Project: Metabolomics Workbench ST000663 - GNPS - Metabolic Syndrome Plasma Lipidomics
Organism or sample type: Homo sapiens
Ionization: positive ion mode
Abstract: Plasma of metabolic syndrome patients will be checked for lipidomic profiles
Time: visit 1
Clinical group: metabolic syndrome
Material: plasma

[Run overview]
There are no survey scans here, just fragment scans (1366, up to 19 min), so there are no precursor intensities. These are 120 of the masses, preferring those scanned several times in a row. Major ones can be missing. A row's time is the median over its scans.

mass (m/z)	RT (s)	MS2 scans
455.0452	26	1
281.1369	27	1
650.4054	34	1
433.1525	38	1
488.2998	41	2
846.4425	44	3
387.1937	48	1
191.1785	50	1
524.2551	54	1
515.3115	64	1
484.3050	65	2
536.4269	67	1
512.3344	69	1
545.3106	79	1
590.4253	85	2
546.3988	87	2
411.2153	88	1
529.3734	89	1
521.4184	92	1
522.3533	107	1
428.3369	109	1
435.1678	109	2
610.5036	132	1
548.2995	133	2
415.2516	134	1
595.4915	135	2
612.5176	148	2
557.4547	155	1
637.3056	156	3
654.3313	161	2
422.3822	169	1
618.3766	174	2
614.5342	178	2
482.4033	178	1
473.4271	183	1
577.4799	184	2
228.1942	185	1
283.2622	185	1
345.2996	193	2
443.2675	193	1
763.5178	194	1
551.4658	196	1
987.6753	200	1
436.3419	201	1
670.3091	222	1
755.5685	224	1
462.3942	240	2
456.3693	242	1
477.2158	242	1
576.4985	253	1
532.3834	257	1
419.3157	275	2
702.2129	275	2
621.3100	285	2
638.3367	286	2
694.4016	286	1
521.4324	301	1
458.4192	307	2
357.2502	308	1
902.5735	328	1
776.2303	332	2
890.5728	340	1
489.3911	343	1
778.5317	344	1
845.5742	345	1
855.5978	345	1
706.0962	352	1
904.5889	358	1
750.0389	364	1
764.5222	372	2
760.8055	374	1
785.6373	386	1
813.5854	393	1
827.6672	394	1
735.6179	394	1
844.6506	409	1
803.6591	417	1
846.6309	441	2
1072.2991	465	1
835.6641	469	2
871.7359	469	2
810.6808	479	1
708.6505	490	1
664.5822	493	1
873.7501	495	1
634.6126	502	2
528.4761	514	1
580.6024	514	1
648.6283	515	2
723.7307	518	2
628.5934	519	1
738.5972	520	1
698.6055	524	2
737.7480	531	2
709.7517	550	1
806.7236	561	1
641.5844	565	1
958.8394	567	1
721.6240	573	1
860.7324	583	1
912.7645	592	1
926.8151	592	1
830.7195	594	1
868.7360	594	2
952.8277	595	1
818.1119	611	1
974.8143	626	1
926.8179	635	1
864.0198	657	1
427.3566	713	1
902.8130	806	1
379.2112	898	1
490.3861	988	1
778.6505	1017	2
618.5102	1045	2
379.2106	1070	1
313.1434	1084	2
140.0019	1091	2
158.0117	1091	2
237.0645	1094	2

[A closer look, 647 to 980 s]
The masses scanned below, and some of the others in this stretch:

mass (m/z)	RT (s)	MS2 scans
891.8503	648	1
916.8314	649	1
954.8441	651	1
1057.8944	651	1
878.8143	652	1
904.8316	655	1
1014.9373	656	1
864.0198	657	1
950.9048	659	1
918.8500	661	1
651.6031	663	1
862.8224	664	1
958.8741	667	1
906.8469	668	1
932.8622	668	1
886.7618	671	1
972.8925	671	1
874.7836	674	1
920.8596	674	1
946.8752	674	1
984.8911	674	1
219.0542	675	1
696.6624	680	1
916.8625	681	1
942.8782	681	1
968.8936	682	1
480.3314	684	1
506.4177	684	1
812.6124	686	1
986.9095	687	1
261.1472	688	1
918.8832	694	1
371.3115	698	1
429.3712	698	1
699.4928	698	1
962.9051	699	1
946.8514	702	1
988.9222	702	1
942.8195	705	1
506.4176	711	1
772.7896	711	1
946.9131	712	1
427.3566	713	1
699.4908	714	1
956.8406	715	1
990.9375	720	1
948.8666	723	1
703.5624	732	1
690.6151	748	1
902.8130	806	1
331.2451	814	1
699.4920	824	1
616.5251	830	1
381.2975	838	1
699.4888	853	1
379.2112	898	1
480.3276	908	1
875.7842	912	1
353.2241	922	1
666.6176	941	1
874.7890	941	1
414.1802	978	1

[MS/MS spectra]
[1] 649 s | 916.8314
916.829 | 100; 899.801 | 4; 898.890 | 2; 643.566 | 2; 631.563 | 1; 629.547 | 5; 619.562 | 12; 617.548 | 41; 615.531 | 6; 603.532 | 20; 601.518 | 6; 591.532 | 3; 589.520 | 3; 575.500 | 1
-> Level 3: TG 55:3 | C58H106O6 | [M+NH4]+.
Assigned peaks: 916.829 C58H110NO6+ precursor; 899.801 C58H107O6+ (loss of NH3); 629.547 C41H73O4+; 619.562 C40H75O4+; 617.548 C40H73O4+; 615.531 C40H71O4+; 603.532 C39H71O4+; 601.518 C39H69O4+; 591.532 C38H71O4+; 589.520 C38H69O4+

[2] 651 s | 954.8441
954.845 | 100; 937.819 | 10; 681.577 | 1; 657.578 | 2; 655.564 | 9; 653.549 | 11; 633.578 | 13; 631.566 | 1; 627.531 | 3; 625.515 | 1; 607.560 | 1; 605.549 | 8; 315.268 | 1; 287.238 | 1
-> [M+NH4]+ of TG 58:5, C61H108O6 (rule-based lipid annotation).
Assigned peaks: 954.845 C61H112NO6+ precursor; 937.819 C61H109O6+ (loss of NH3); 657.578 C43H77O4+; 655.564 C43H75O4+; 653.549 C43H73O4+; 633.578 C41H77O4+; 631.566 C41H75O4+; 627.531 C41H71O4+; 625.515 C41H69O4+; 605.549 C39H73O4+; 315.268 C22H35O+; 287.238 C20H31O+

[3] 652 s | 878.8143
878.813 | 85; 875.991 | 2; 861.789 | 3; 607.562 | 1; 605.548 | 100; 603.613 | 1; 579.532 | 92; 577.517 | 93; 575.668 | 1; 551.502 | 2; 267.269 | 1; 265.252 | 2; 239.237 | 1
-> [M+NH4]+ of TG 52:1, C55H104O6 (rule-based lipid annotation).
Assigned peaks: 878.813 C55H108NO6+ precursor; 605.548 C39H73O4+; 579.532 C37H71O4+; 577.517 C37H69O4+

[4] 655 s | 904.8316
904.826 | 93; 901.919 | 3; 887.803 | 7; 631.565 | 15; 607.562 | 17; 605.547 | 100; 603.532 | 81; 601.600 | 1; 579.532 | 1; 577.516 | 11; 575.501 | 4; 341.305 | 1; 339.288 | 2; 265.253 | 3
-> Lipid: TG 54:2 (C57H106O6, [M+NH4]+). Sum composition; the individual chains are not resolved.
Assigned peaks: 904.826 C57H110NO6+ precursor; 887.803 C57H107O6+ (loss of NH3); 631.565 C41H75O4+; 607.562 C39H75O4+; 605.547 C39H73O4+; 603.532 C39H71O4+; 577.516 C37H69O4+

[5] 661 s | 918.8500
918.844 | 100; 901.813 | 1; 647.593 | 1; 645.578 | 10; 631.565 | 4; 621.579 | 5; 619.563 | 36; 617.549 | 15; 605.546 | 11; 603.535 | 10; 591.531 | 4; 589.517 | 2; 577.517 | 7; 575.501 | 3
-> triacylglycerol; TG 55:2; C58H108O6; [M+NH4]+. Sum composition; the individual chains are not resolved.
Assigned peaks: 918.844 C58H112NO6+ precursor; 645.578 C42H77O4+; 631.565 C41H75O4+; 621.579 C40H77O4+; 619.563 C40H75O4+; 617.549 C40H73O4+; 603.535 C39H71O4+; 591.531 C38H71O4+; 589.517 C38H69O4+; 577.517 C37H69O4+; 575.501 C37H67O4+

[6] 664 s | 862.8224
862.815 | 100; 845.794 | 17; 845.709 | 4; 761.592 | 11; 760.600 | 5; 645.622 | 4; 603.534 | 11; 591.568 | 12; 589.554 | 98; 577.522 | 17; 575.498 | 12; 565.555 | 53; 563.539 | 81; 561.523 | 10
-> Tentative: TG O-52:2 (C55H104O5, [M+NH4]+). Only the total of carbons and double bonds is known. Belongs to ether triacylglycerol.
Assigned peaks: 862.815 C55H108NO5+ precursor; 845.794 C55H105O5+ (loss of NH3); 591.568 C39H75O3+; 589.554 C39H73O3+; 565.555 C37H73O3+; 563.539 C37H71O3+; 561.523 C37H69O3+

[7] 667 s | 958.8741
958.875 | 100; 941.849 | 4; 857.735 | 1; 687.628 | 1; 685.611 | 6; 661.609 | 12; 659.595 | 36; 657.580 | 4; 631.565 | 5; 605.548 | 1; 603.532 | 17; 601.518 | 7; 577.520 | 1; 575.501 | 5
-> [M+NH4]+ of TG 58:3, C61H112O6 (rule-based lipid annotation).
Assigned peaks: 958.875 C61H116NO6+ precursor; 941.849 C61H113O6+ (loss of NH3); 687.628 C45H83O4+; 685.611 C45H81O4+; 661.609 C43H81O4+; 659.595 C43H79O4+; 657.580 C43H77O4+; 631.565 C41H75O4+; 605.548 C39H73O4+; 603.532 C39H71O4+; 601.518 C39H69O4+; 575.501 C37H67O4+

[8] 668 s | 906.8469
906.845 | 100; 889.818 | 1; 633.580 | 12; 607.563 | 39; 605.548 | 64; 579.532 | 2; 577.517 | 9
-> Level 3: TG 54:1 | C57H108O6 | [M+NH4]+.
Assigned peaks: 906.845 C57H112NO6+ precursor; 633.580 C41H77O4+; 607.563 C39H75O4+; 605.548 C39H73O4+; 577.517 C37H69O4+

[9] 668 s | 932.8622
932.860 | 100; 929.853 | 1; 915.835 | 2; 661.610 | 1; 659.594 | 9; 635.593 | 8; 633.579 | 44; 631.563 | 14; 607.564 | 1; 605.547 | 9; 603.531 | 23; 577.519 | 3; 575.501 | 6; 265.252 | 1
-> triacylglycerol; TG 56:2; C59H110O6; [M+NH4]+.
Assigned peaks: 932.860 C59H114NO6+ precursor; 659.594 C43H79O4+; 635.593 C41H79O4+; 633.579 C41H77O4+; 631.563 C41H75O4+; 605.547 C39H73O4+; 603.531 C39H71O4+; 577.519 C37H69O4+; 575.501 C37H67O4+

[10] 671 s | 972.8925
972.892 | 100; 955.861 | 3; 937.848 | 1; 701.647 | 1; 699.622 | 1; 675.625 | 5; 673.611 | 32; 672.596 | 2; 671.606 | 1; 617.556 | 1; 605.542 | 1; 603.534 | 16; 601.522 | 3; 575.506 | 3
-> [M+NH4]+ of TG 59:3, C62H114O6 (rule-based lipid annotation).
Assigned peaks: 972.892 C62H118NO6+ precursor; 675.625 C44H83O4+; 673.611 C44H81O4+; 672.596 C43H78NO4+; 603.534 C39H71O4+; 601.522 C39H69O4+; 575.506 C37H67O4+

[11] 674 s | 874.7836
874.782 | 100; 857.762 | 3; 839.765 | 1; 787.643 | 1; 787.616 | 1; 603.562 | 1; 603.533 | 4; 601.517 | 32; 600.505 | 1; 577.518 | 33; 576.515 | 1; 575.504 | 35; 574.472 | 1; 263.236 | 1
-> [M+NH4]+ of TG 52:3, C55H100O6 (rule-based lipid annotation).
Assigned peaks: 874.782 C55H104NO6+ precursor; 857.762 C55H101O6+ (loss of NH3); 603.533 C39H71O4+; 601.517 C39H69O4+; 577.518 C37H69O4+; 575.504 C37H67O4+

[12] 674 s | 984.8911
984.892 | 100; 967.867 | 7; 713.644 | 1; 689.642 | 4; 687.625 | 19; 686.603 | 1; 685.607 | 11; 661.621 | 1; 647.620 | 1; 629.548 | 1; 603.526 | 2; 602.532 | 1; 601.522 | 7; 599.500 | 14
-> triacylglycerol; TG 60:4; C63H114O6; [M+NH4]+.
Assigned peaks: 984.892 C63H118NO6+ precursor; 967.867 C63H115O6+ (loss of NH3); 713.644 C47H85O4+; 689.642 C45H85O4+; 687.625 C45H83O4+; 629.548 C41H73O4+; 602.532 C35H72NO6+; 601.522 C39H69O4+; 599.500 C39H67O4+

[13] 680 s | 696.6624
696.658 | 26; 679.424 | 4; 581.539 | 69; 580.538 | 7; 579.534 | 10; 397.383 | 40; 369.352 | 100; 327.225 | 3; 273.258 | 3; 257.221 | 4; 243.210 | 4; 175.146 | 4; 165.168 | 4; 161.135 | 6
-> Level 3: CE 20:1 | C47H82O2 | [M+NH4]+.
Assigned peaks: 696.658 C47H86NO2+ precursor; 397.383 C29H49+; 369.352 C27H45+

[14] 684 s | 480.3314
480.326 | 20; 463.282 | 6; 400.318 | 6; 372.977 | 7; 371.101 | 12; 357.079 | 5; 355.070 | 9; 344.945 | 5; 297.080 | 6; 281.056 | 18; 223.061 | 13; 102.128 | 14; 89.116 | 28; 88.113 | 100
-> Fragments with one fitting formula: 102.128 C6H16N+, 88.113 C5H14N+. Candidate ion formulas, none certain: C27H46NO6+ 0.13. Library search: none.

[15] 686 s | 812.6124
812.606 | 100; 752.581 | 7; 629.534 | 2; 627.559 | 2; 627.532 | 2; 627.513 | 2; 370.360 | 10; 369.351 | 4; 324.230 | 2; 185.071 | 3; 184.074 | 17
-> PC 38:3, C46H86NO8P, [M+H]+; phosphatidylcholine by its class-specific fragments.
Assigned peaks: 627.532 C41H71O4+; 627.513 C37H72O5P+; 369.351 C27H45+; 324.230 C15H35NO4P+; 184.074 C5H15NO4P+

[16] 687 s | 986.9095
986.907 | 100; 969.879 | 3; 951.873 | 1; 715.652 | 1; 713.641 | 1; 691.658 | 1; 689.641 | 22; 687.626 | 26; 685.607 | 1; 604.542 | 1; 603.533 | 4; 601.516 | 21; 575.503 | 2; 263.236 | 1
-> Lipid: TG 60:3 (C63H116O6, [M+NH4]+).
Assigned peaks: 986.907 C63H120NO6+ precursor; 969.879 C63H117O6+ (loss of NH3); 713.641 C47H85O4+; 689.641 C45H85O4+; 687.626 C45H83O4+; 603.533 C39H71O4+; 601.516 C39H69O4+; 575.503 C37H67O4+

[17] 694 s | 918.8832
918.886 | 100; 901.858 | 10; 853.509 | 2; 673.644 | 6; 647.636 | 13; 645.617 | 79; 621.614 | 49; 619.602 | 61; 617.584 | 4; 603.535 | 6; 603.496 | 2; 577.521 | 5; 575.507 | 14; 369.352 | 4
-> Ion formula probably C59H116NO5+.
Assigned peaks: 918.886 C59H116NO5+ precursor; 901.858 C59H113O5+ (loss of NH3); 647.636 C43H83O3+; 645.617 C43H81O3+; 619.602 C41H79O3+; 617.584 C41H77O3+; 577.521 C37H69O4+; 369.352 C27H45+

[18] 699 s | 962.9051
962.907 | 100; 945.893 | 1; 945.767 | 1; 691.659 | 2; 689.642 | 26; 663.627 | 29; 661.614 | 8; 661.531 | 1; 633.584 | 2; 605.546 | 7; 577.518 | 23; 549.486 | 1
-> Lipid: TG 58:1 (C61H116O6, [M+NH4]+).
Assigned peaks: 962.907 C61H120NO6+ precursor; 691.659 C45H87O4+; 689.642 C45H85O4+; 663.627 C43H83O4+; 661.614 C43H81O4+; 633.584 C41H77O4+; 577.518 C37H69O4+; 549.486 C35H65O4+

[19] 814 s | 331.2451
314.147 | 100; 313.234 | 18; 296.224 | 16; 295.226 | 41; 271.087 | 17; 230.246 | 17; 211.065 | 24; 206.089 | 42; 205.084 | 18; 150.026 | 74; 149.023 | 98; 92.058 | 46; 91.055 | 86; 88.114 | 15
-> Losses from the precursor: 2 H2O to 295.226. Fragments with one fitting formula: 91.055 C7H7+. Possible markers: 91.055 (benzyl or tropylium). No formula scored well. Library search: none.

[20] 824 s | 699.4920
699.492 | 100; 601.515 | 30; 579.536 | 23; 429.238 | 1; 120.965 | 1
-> Ion C37H73NaO8P+, likely [M+Na]+ of C37H73O8P; structure open. Class: Glycerophospholipids.
Assigned peaks: 699.492 C37H73NaO8P+ precursor; 601.515 C37H70NaO4+ (loss of H3PO4); 579.536 C35H72NaO4+

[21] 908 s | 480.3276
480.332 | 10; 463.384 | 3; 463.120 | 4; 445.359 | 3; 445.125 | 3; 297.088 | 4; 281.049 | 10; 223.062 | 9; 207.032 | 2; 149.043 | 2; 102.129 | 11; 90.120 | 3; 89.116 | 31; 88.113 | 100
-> Fragments with one fitting formula: 102.129 C6H16N+, 88.113 C5H14N+. No formula scored well. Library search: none.

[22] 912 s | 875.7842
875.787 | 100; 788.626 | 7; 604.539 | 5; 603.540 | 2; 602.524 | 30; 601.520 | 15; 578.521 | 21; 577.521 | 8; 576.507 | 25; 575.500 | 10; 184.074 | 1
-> Ion formula probably C55H104NO6+.

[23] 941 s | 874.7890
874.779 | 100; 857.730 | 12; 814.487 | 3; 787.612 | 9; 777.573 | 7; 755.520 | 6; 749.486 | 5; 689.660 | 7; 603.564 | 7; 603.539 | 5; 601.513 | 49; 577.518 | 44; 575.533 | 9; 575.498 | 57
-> Ion formula C55H104NO6+; adduct and structure open. A better scan would help confirm this.

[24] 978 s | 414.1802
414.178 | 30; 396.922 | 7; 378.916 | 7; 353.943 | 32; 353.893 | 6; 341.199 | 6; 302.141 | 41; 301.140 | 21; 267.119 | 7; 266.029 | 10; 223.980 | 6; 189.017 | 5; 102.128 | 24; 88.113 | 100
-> Fragments with one fitting formula: 102.128 C6H16N+, 88.113 C5H14N+. No formula scored well. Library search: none.

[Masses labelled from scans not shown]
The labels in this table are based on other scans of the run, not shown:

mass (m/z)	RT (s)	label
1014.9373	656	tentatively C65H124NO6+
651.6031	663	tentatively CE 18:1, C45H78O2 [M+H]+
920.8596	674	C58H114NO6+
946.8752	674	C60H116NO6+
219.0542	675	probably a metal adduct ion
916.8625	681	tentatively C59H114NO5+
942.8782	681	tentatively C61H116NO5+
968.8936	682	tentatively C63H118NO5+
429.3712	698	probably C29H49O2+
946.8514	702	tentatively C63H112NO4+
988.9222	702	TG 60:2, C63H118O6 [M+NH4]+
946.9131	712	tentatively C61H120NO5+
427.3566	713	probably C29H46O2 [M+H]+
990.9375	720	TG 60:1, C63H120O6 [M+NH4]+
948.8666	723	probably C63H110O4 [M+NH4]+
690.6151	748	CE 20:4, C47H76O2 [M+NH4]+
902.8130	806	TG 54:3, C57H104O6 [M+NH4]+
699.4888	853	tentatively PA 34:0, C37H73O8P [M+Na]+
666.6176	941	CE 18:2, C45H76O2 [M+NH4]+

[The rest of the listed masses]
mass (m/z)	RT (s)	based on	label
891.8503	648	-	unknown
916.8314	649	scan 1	TG 55:3, C58H106O6 [M+NH4]+
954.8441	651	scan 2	TG 58:5, C61H108O6 [M+NH4]+
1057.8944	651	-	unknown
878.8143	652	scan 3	TG 52:1, C55H104O6 [M+NH4]+
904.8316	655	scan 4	TG 54:2, C57H106O6 [M+NH4]+
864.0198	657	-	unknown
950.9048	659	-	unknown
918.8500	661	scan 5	TG 55:2, C58H108O6 [M+NH4]+
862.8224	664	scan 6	tentatively TG O-52:2 or an isomer, C55H104O5 [M+NH4]+
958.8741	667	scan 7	TG 58:3, C61H112O6 [M+NH4]+
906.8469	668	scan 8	TG 54:1, C57H108O6 [M+NH4]+
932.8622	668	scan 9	TG 56:2, C59H110O6 [M+NH4]+
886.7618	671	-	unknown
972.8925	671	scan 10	TG 59:3, C62H114O6 [M+NH4]+
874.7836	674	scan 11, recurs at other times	TG 52:3, C55H100O6 [M+NH4]+ (perhaps background, or a peak's tail)
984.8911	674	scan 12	TG 60:4, C63H114O6 [M+NH4]+
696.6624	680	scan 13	CE 20:1, C47H82O2 [M+NH4]+
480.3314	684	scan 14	unknown
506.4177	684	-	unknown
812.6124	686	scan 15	PC 38:3, C46H86NO8P [M+H]+
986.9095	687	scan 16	TG 60:3, C63H116O6 [M+NH4]+
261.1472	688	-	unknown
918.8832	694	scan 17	tentatively C59H116NO5+
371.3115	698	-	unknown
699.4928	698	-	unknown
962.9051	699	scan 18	TG 58:1, C61H116O6 [M+NH4]+
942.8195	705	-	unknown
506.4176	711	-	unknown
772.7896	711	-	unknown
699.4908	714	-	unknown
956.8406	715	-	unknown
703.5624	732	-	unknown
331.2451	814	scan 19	unknown
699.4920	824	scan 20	probably C37H73O8P [M+Na]+
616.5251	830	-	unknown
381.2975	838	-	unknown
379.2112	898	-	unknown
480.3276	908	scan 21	unknown
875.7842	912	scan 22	perhaps an isotope peak of C55H104NO6+
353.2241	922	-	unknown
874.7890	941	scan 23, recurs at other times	probably C55H104NO6+ (perhaps background, or a peak's tail)
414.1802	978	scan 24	unknown